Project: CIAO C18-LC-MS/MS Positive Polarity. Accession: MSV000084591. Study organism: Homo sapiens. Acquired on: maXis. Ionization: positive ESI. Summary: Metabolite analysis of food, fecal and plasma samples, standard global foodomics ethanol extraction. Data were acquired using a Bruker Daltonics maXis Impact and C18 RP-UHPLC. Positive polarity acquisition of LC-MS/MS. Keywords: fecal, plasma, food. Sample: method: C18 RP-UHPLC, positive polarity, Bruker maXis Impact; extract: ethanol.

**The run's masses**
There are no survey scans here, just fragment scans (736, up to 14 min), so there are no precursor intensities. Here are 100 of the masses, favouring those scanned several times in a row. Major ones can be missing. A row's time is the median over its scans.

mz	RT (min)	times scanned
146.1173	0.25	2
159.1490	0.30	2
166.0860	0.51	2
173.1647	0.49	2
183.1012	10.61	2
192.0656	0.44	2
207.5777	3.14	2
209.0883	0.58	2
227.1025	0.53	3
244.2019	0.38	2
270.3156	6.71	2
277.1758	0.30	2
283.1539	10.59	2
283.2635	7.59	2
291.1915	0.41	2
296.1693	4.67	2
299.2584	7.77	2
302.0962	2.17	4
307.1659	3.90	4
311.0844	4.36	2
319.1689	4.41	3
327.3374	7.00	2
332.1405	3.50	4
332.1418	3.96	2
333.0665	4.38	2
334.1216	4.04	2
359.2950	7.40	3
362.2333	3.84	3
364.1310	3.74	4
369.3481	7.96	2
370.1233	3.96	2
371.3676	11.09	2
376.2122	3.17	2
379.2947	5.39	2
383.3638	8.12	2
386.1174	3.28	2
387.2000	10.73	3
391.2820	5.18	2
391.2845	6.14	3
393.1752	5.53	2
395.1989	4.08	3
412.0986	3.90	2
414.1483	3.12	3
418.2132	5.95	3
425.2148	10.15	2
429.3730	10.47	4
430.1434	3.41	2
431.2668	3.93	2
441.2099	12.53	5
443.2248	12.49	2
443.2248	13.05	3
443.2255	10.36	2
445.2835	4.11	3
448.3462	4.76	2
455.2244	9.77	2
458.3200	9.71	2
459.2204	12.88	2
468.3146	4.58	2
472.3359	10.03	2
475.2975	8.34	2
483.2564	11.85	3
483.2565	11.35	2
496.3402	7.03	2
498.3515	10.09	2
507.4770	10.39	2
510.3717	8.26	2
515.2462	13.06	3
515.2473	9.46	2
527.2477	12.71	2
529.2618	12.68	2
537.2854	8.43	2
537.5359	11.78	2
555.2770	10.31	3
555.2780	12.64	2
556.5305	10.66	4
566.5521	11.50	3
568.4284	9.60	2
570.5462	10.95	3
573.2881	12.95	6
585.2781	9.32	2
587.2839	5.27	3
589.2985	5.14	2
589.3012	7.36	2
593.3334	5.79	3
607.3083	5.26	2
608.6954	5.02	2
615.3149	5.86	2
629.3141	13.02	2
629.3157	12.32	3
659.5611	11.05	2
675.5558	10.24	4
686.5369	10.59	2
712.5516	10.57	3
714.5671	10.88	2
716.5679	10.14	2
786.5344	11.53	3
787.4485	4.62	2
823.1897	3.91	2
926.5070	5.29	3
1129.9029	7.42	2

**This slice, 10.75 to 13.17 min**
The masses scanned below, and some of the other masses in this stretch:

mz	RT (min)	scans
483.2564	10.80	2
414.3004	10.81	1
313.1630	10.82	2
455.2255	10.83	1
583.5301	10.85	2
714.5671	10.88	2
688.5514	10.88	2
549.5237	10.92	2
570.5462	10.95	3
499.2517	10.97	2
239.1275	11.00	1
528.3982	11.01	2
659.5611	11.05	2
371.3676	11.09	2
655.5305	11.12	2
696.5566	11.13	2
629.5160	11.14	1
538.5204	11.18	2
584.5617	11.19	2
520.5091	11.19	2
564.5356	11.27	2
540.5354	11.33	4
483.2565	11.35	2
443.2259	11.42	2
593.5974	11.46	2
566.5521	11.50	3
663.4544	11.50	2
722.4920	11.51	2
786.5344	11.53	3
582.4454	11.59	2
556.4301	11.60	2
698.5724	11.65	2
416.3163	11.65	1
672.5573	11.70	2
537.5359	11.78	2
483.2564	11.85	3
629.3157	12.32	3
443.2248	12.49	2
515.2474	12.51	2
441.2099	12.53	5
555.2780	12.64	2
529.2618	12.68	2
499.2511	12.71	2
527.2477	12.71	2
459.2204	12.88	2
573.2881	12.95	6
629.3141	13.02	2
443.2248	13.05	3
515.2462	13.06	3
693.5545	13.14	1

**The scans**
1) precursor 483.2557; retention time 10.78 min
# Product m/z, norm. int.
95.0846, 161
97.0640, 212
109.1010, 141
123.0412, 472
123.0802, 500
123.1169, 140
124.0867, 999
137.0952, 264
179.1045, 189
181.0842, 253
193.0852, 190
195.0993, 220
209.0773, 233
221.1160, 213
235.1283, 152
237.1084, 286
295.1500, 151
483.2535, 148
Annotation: By mass alone: 124.0867 C6H10N3+, 123.1169 C9H15+, 109.1010 C8H13+, 95.0846 C7H11+.

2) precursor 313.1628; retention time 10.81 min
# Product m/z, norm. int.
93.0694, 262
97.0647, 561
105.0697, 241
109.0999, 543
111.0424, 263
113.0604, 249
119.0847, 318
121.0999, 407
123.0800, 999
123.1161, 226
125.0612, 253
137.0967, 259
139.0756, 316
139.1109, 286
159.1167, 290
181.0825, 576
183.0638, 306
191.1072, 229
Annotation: Best ion formula, uncertain: C14H26NaO6+. This spectrum alone may not be enough to confirm it. (p = 0.51).
Peak assignments:
  93.0694 C7H9+
  97.0647 C6H9O+
  105.0697 C8H9+
  113.0604 C6H9O2+
  119.0847 C9H11+
  121.0999 C9H13+
  123.1161 C9H15+
  137.0967 C9H13O+
  139.0756 C8H11O2+
  139.1109 C9H15O+
  159.1167 C12H15+
  181.0825 C8H14NaO3+
  191.1072 C12H15O2+

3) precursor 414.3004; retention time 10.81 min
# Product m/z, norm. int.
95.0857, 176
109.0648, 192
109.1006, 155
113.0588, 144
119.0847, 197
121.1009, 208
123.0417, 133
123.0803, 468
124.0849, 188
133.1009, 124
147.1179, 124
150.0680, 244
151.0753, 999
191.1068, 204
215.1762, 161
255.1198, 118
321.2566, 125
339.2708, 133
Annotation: Best ion formula, uncertain: C26H40NO3+. Possibly formed in the source. (p = 0.80).
Peak assignments:
  95.0857 C7H11+
  109.0648 C7H9O+
  109.1006 C8H13+
  113.0588 C6H9O2+
  119.0847 C9H11+
  121.1009 C9H13+
  133.1009 C10H13+
  150.0680 C9H10O2+•
  151.0753 C9H11O2+
  191.1068 C12H15O2+
  321.2566 C24H33+ (C2H7NO3 lost)

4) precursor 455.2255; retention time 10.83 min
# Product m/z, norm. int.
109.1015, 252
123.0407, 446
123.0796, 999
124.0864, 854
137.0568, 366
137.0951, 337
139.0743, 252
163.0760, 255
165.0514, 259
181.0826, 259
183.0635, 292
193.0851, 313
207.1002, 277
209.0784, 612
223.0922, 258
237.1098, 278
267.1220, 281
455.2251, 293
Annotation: Best ion formula, uncertain: C21H36NaO9+. This spectrum alone may not be enough to confirm it. (p = 0.52).
Peak assignments:
  109.1015 C8H13+
  137.0568 C6H10NaO2+
  137.0951 C9H13O+
  139.0743 C8H11O2+
  163.0760 C10H11O2+
  165.0514 C7H10NaO3+
  181.0826 C8H14NaO3+
  193.0851 C11H13O3+
  207.1002 C12H15O3+
  237.1098 C11H18NaO4+
  267.1220 C14H19O5+
  455.2251 C21H36NaO9+ (precursor)

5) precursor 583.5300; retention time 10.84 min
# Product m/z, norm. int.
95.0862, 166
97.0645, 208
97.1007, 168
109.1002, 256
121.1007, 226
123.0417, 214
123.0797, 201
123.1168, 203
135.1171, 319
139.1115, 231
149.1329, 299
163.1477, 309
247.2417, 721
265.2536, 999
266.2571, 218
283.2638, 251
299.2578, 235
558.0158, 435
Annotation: Composition C36H71O5+; not identified further. (p = 0.94).
Peak assignments:
  95.0862 C7H11+
  97.0645 C6H9O+
  97.1007 C7H13+
  109.1002 C8H13+
  121.1007 C9H13+
  123.1168 C9H15+
  135.1171 C10H15+
  139.1115 C9H15O+
  149.1329 C11H17+
  163.1477 C12H19+
  247.2417 C18H31+
  283.2638 C18H35O2+
  299.2578 C18H35O3+

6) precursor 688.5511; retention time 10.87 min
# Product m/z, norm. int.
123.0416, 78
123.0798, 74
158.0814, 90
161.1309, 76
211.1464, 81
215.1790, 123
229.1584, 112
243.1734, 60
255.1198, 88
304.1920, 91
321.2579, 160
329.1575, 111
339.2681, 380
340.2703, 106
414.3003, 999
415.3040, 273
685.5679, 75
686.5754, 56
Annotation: Likely formula C42H73NO6 ([M+H]+, ion C42H74NO6+). (p = 0.92). Class: Steroids and steroid derivatives.
Chance of each structure for C42H73NO6 [M+H]+:
  CCCCCCCCCCCCCCCC(=O)OC1CCC2(C)C(CCC3C2CC(O)C2(C)C(C(C)CCC(=O)NCC(=O)O)CCC32)C1 (45%)
  something else (55%)
Peak assignments:
  158.0814 C7H12NO3+
  215.1790 C16H23+
  229.1584 C16H21O+
  243.1734 C17H23O+
  321.2579 C24H33+
  339.2681 C24H35O+
  414.3003 C26H40NO3+

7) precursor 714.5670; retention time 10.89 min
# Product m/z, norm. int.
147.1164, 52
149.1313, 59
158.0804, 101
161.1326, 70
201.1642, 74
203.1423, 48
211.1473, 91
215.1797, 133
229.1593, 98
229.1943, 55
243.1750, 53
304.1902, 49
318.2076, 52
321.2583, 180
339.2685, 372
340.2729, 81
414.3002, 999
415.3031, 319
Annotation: Likely formula C44H75NO6 ([M+H]+, ion C44H76NO6+). (p = 0.94).
Chance of each structure for C44H75NO6 [M+H]+:
  CCCCCCCCC=CCCCCCCCC(=O)OC1CCC2(C)C(CCC3C2CC(O)C2(C)C(C(C)CCC(=O)NCC(=O)O)CCC32)C1 (in silico) (14%)
  something else (86%)
Peak assignments:
  147.1164 C11H15+
  149.1313 C11H17+
  158.0804 C7H12NO3+
  161.1326 C12H17+
  201.1642 C15H21+
  203.1423 C14H19O+
  211.1473 C16H19+
  215.1797 C16H23+
  229.1593 C16H21O+
  229.1943 C17H25+
  243.1750 C17H23O+
  304.1902 C18H26NO3+
  321.2583 C24H33+
  339.2685 C24H35O+
  414.3002 C26H40NO3+

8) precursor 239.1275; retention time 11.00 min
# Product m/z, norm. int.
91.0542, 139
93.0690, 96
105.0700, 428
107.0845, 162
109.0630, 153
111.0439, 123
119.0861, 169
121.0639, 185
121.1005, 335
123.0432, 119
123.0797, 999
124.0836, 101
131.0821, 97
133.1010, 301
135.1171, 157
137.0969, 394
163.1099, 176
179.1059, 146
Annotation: Composition C13H19O4+; not identified further. (p = 0.96).
Chance of each structure for C13H18O4 [M+H]+:
  CC12C=CC3(OO1)C(C)(C)CCC(=O)C3(C)O2 (12%)
  something else (88%)
Peak assignments:
  91.0542 C7H7+
  93.0690 C7H9+
  105.0700 C8H9+
  107.0845 C8H11+
  111.0439 C6H7O2+
  119.0861 C9H11+
  121.0639 C8H9O+
  121.1005 C9H13+
  133.1010 C10H13+
  135.1171 C10H15+
  179.1059 C11H15O2+ (C2H4O2 lost)

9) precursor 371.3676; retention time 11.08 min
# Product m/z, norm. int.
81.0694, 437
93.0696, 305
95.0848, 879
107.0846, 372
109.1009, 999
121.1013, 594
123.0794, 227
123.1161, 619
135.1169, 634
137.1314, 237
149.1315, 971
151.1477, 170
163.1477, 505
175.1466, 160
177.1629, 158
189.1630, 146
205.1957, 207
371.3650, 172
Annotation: Composition C27H47+; not identified further. (p = 1.00).
Peak assignments:
  81.0694 C6H9+
  93.0696 C7H9+
  95.0848 C7H11+
  107.0846 C8H11+
  109.1009 C8H13+
  121.1013 C9H13+
  123.1161 C9H15+
  135.1169 C10H15+
  137.1314 C10H17+
  149.1315 C11H17+
  151.1477 C11H19+
  163.1477 C12H19+
  177.1629 C13H21+
  189.1630 C14H21+
  371.3650 C27H47+ (precursor)

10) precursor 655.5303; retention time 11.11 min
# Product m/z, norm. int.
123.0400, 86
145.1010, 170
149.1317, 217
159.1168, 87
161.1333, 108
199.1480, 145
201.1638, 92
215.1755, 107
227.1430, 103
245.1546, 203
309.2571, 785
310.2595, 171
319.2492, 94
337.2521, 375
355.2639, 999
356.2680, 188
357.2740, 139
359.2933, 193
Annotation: Likely formula C42H70O5 ([M+H]+, ion C42H71O5+). (p = 0.93).
Chance of each structure for C42H70O5 [M+H]+:
  12-keto lithocholic acid-oleic acid, CCCCCCCCC=CCCCCCCCC(=O)OC1CCC2(C)C(CCC3C2CC(=O)C2(C)C(C(C)CCC(=O)O)CCC32)C1 (in silico) (19%)
  something else (81%)
Peak assignments:
  145.1010 C11H13+
  149.1317 C11H17+
  159.1168 C12H15+
  199.1480 C15H19+
  201.1638 C15H21+
  227.1430 C16H19O+
  309.2571 C23H33+
  337.2521 C24H33O+
  355.2639 C24H35O2+
  359.2933 C24H39O2+

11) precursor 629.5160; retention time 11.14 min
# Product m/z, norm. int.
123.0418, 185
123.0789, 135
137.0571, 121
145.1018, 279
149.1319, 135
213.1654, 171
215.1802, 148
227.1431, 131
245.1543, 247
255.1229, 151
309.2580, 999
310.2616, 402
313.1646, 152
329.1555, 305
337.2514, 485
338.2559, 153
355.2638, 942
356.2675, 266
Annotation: By mass alone: 149.1319 C11H17+.

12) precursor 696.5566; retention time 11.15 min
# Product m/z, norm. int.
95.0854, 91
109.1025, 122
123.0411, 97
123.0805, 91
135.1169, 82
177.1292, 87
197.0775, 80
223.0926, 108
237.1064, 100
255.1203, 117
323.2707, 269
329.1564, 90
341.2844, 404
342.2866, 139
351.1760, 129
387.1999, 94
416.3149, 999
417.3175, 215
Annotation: Composition C44H74NO5+; not identified further. (p = 0.93).
Chance of each structure for C44H73NO5 [M+H]+:
  CCCCCC=CCC=CCCCCCCCC(=O)OC1CCC2(C)C(CCC3C2CCC2(C)C(C(C)CCC(=O)NCC(=O)O)CCC32)C1 (23%)
  CCCCCC=CCC=CCCCCCCCC(=O)OC(COC(=O)CCCCCCCC=CCCCCCCCCO)Nc1ccccc1 (in silico) (3%)
  something else (74%)
Peak assignments:
  95.0854 C7H11+
  135.1169 C10H15+
  341.2844 C24H37O+
  416.3149 C26H42NO3+

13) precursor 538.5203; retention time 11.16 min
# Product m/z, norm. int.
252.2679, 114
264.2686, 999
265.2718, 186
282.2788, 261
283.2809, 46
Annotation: [M+H]+ of Cer 18:1;O2/16:0, C34H67NO3 (rule-based lipid annotation).
Peak assignments:
  252.2679 C17H34N+
  264.2686 C18H34N+
  282.2788 C18H36NO+

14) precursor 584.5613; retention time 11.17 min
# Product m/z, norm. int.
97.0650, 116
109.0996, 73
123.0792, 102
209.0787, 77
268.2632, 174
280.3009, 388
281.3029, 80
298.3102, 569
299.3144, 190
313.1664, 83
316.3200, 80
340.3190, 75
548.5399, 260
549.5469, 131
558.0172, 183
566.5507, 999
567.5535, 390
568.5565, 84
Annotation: Likely formula C36H73NO4 ([M+H]+, ion C36H74NO4+). (p = 0.95).
Peak assignments:
  97.0650 C6H9O+
  268.2632 C17H34NO+
  298.3102 C19H40NO+
  316.3200 C19H42NO2+
  340.3190 C21H42NO2+
  548.5399 C36H70NO2+ (2 H2O lost)
  566.5507 C36H72NO3+ (H2O lost)

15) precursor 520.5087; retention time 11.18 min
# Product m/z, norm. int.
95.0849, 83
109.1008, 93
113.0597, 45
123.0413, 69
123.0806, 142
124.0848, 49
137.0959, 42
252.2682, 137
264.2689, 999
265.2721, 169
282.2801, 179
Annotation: Elutes with scan 13, and together they fit one molecule, C34H67NO3, as [M+H]+ there and [M+H-H2O]+ here. Level 3: Cer 18:1;O2/16:0 | C34H67NO3 | [M+H-H2O]+.
Peak assignments:
  95.0849 C7H11+
  109.1008 C8H13+
  113.0597 C6H9O2+
  137.0959 C9H13O+
  252.2682 C17H34N+
  264.2689 C18H34N+

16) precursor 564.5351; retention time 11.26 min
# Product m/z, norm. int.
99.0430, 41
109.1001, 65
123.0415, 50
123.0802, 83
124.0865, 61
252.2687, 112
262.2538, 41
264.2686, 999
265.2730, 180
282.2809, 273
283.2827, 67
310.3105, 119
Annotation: Composition C36H70NO3+; not identified further. This ion alone may not settle the call. (p = 0.97).
Peak assignments:
  99.0430 C5H7O2+
  109.1001 C8H13+
  252.2687 C17H34N+
  264.2686 C18H34N+
  310.3105 C20H40NO+

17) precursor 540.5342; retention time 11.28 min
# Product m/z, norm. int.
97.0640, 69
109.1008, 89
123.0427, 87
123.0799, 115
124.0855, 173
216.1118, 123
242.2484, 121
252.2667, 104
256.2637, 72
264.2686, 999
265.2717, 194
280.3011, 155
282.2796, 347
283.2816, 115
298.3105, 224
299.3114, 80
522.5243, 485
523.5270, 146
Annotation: Composition C34H70NO3+; not identified further. (p = 0.98).
Peak assignments:
  97.0640 C6H9O+
  109.1008 C8H13+
  242.2484 C15H32NO+
  256.2637 C16H34NO+
  264.2686 C18H34N+
  282.2796 C18H36NO+
  298.3105 C19H40NO+
  522.5243 C34H68NO2+ (H2O lost)

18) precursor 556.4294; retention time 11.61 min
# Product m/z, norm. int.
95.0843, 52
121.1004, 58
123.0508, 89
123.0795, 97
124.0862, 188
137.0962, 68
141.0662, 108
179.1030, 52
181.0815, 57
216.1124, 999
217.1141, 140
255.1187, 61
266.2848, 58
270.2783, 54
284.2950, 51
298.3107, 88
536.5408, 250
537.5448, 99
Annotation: By mass alone: 137.0962 C9H13O+, 124.0862 C6H10N3+, 121.1004 C9H13+.

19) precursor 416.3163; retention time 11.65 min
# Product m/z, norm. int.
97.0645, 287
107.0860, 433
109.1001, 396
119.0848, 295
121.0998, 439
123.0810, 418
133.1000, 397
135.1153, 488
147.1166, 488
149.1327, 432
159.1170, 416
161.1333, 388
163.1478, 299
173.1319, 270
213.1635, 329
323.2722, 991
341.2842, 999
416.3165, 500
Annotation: Composition C26H42NO3+; not identified further. (p = 1.00). Class: Steroids and steroid derivatives.
Peak assignments:
  97.0645 C6H9O+
  107.0860 C8H11+
  109.1001 C8H13+
  119.0848 C9H11+
  133.1000 C10H13+
  147.1166 C11H15+
  149.1327 C11H17+
  159.1170 C12H15+
  163.1478 C12H19+
  173.1319 C13H17+
  213.1635 C16H21+
  323.2722 C24H35+ (C2H7NO3 lost)
  341.2842 C24H37O+ (C2H5NO2 lost)
  416.3165 C26H42NO3+ (precursor)

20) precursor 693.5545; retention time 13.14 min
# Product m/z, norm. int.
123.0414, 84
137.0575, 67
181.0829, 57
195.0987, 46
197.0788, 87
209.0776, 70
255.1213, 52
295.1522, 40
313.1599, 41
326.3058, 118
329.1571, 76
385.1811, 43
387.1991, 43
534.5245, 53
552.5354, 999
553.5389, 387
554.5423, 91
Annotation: Likely formula C37H77N2O7P ([M+H]+, ion C37H78N2O7P+). (p = 0.88). Class: Organic phosphoric acids and derivatives.
Peak assignments:
  326.3058 C20H40NO2+
  534.5245 C35H68NO2+
  552.5354 C35H70NO3+

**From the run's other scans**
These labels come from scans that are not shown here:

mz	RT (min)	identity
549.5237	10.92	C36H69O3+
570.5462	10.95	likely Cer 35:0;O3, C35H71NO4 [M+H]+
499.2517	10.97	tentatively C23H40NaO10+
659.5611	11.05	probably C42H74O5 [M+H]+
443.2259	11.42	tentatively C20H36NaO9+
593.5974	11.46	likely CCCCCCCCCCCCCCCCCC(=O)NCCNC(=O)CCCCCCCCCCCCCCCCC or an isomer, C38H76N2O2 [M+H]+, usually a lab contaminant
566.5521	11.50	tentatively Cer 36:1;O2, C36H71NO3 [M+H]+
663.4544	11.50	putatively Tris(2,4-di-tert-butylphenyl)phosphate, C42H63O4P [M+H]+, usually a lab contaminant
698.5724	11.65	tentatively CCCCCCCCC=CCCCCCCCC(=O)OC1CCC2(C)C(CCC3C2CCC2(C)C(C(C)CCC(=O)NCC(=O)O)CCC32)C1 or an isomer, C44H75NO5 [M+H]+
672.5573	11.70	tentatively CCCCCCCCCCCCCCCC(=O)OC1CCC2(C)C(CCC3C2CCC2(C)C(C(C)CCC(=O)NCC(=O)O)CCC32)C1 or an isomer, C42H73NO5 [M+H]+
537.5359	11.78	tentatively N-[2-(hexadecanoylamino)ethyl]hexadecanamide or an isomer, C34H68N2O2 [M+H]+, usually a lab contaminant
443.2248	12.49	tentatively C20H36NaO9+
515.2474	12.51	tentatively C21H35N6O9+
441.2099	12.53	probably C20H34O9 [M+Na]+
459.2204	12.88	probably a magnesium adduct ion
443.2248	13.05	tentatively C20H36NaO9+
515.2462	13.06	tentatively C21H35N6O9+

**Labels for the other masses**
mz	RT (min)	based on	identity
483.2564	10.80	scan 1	not assigned
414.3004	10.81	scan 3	tentatively C26H40NO3+
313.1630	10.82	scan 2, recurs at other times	tentatively C14H26NaO6+ (perhaps background, or a peak's tail)
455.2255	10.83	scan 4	tentatively C21H36NaO9+
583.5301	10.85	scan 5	C36H71O5+
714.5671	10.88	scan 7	probably C44H75NO6 [M+H]+
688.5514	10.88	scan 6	probably C42H73NO6 [M+H]+
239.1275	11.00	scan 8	C13H19O4+
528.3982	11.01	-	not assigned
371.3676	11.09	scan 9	C27H47+
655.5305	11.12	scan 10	probably C42H70O5 [M+H]+
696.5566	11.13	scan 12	C44H74NO5+
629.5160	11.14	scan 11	not assigned
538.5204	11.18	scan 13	Cer 18:1;O2/16:0, C34H67NO3 [M+H]+
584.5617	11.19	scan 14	probably C36H73NO4 [M+H]+
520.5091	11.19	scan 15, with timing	probably [M+H-H2O]+ of the molecule that gives 538.5204 (Cer 18:1;O2/16:0)
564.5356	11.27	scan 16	probably C36H70NO3+
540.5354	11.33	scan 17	C34H70NO3+
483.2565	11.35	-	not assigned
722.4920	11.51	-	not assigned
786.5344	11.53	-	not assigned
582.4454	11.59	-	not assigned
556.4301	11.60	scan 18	not assigned
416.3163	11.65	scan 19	C26H42NO3+
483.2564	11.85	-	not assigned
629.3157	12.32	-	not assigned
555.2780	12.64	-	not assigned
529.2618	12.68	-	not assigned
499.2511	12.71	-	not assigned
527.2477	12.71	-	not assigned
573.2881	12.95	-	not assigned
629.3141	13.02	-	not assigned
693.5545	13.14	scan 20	probably C37H77N2O7P [M+H]+

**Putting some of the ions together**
- At 11.18 min, 2 masses probably come from one molecule, Cer 18:1;O2/16:0 (C34H67NO3): 538.5204 [M+H]+ and 520.5091 [M+H-H2O]+.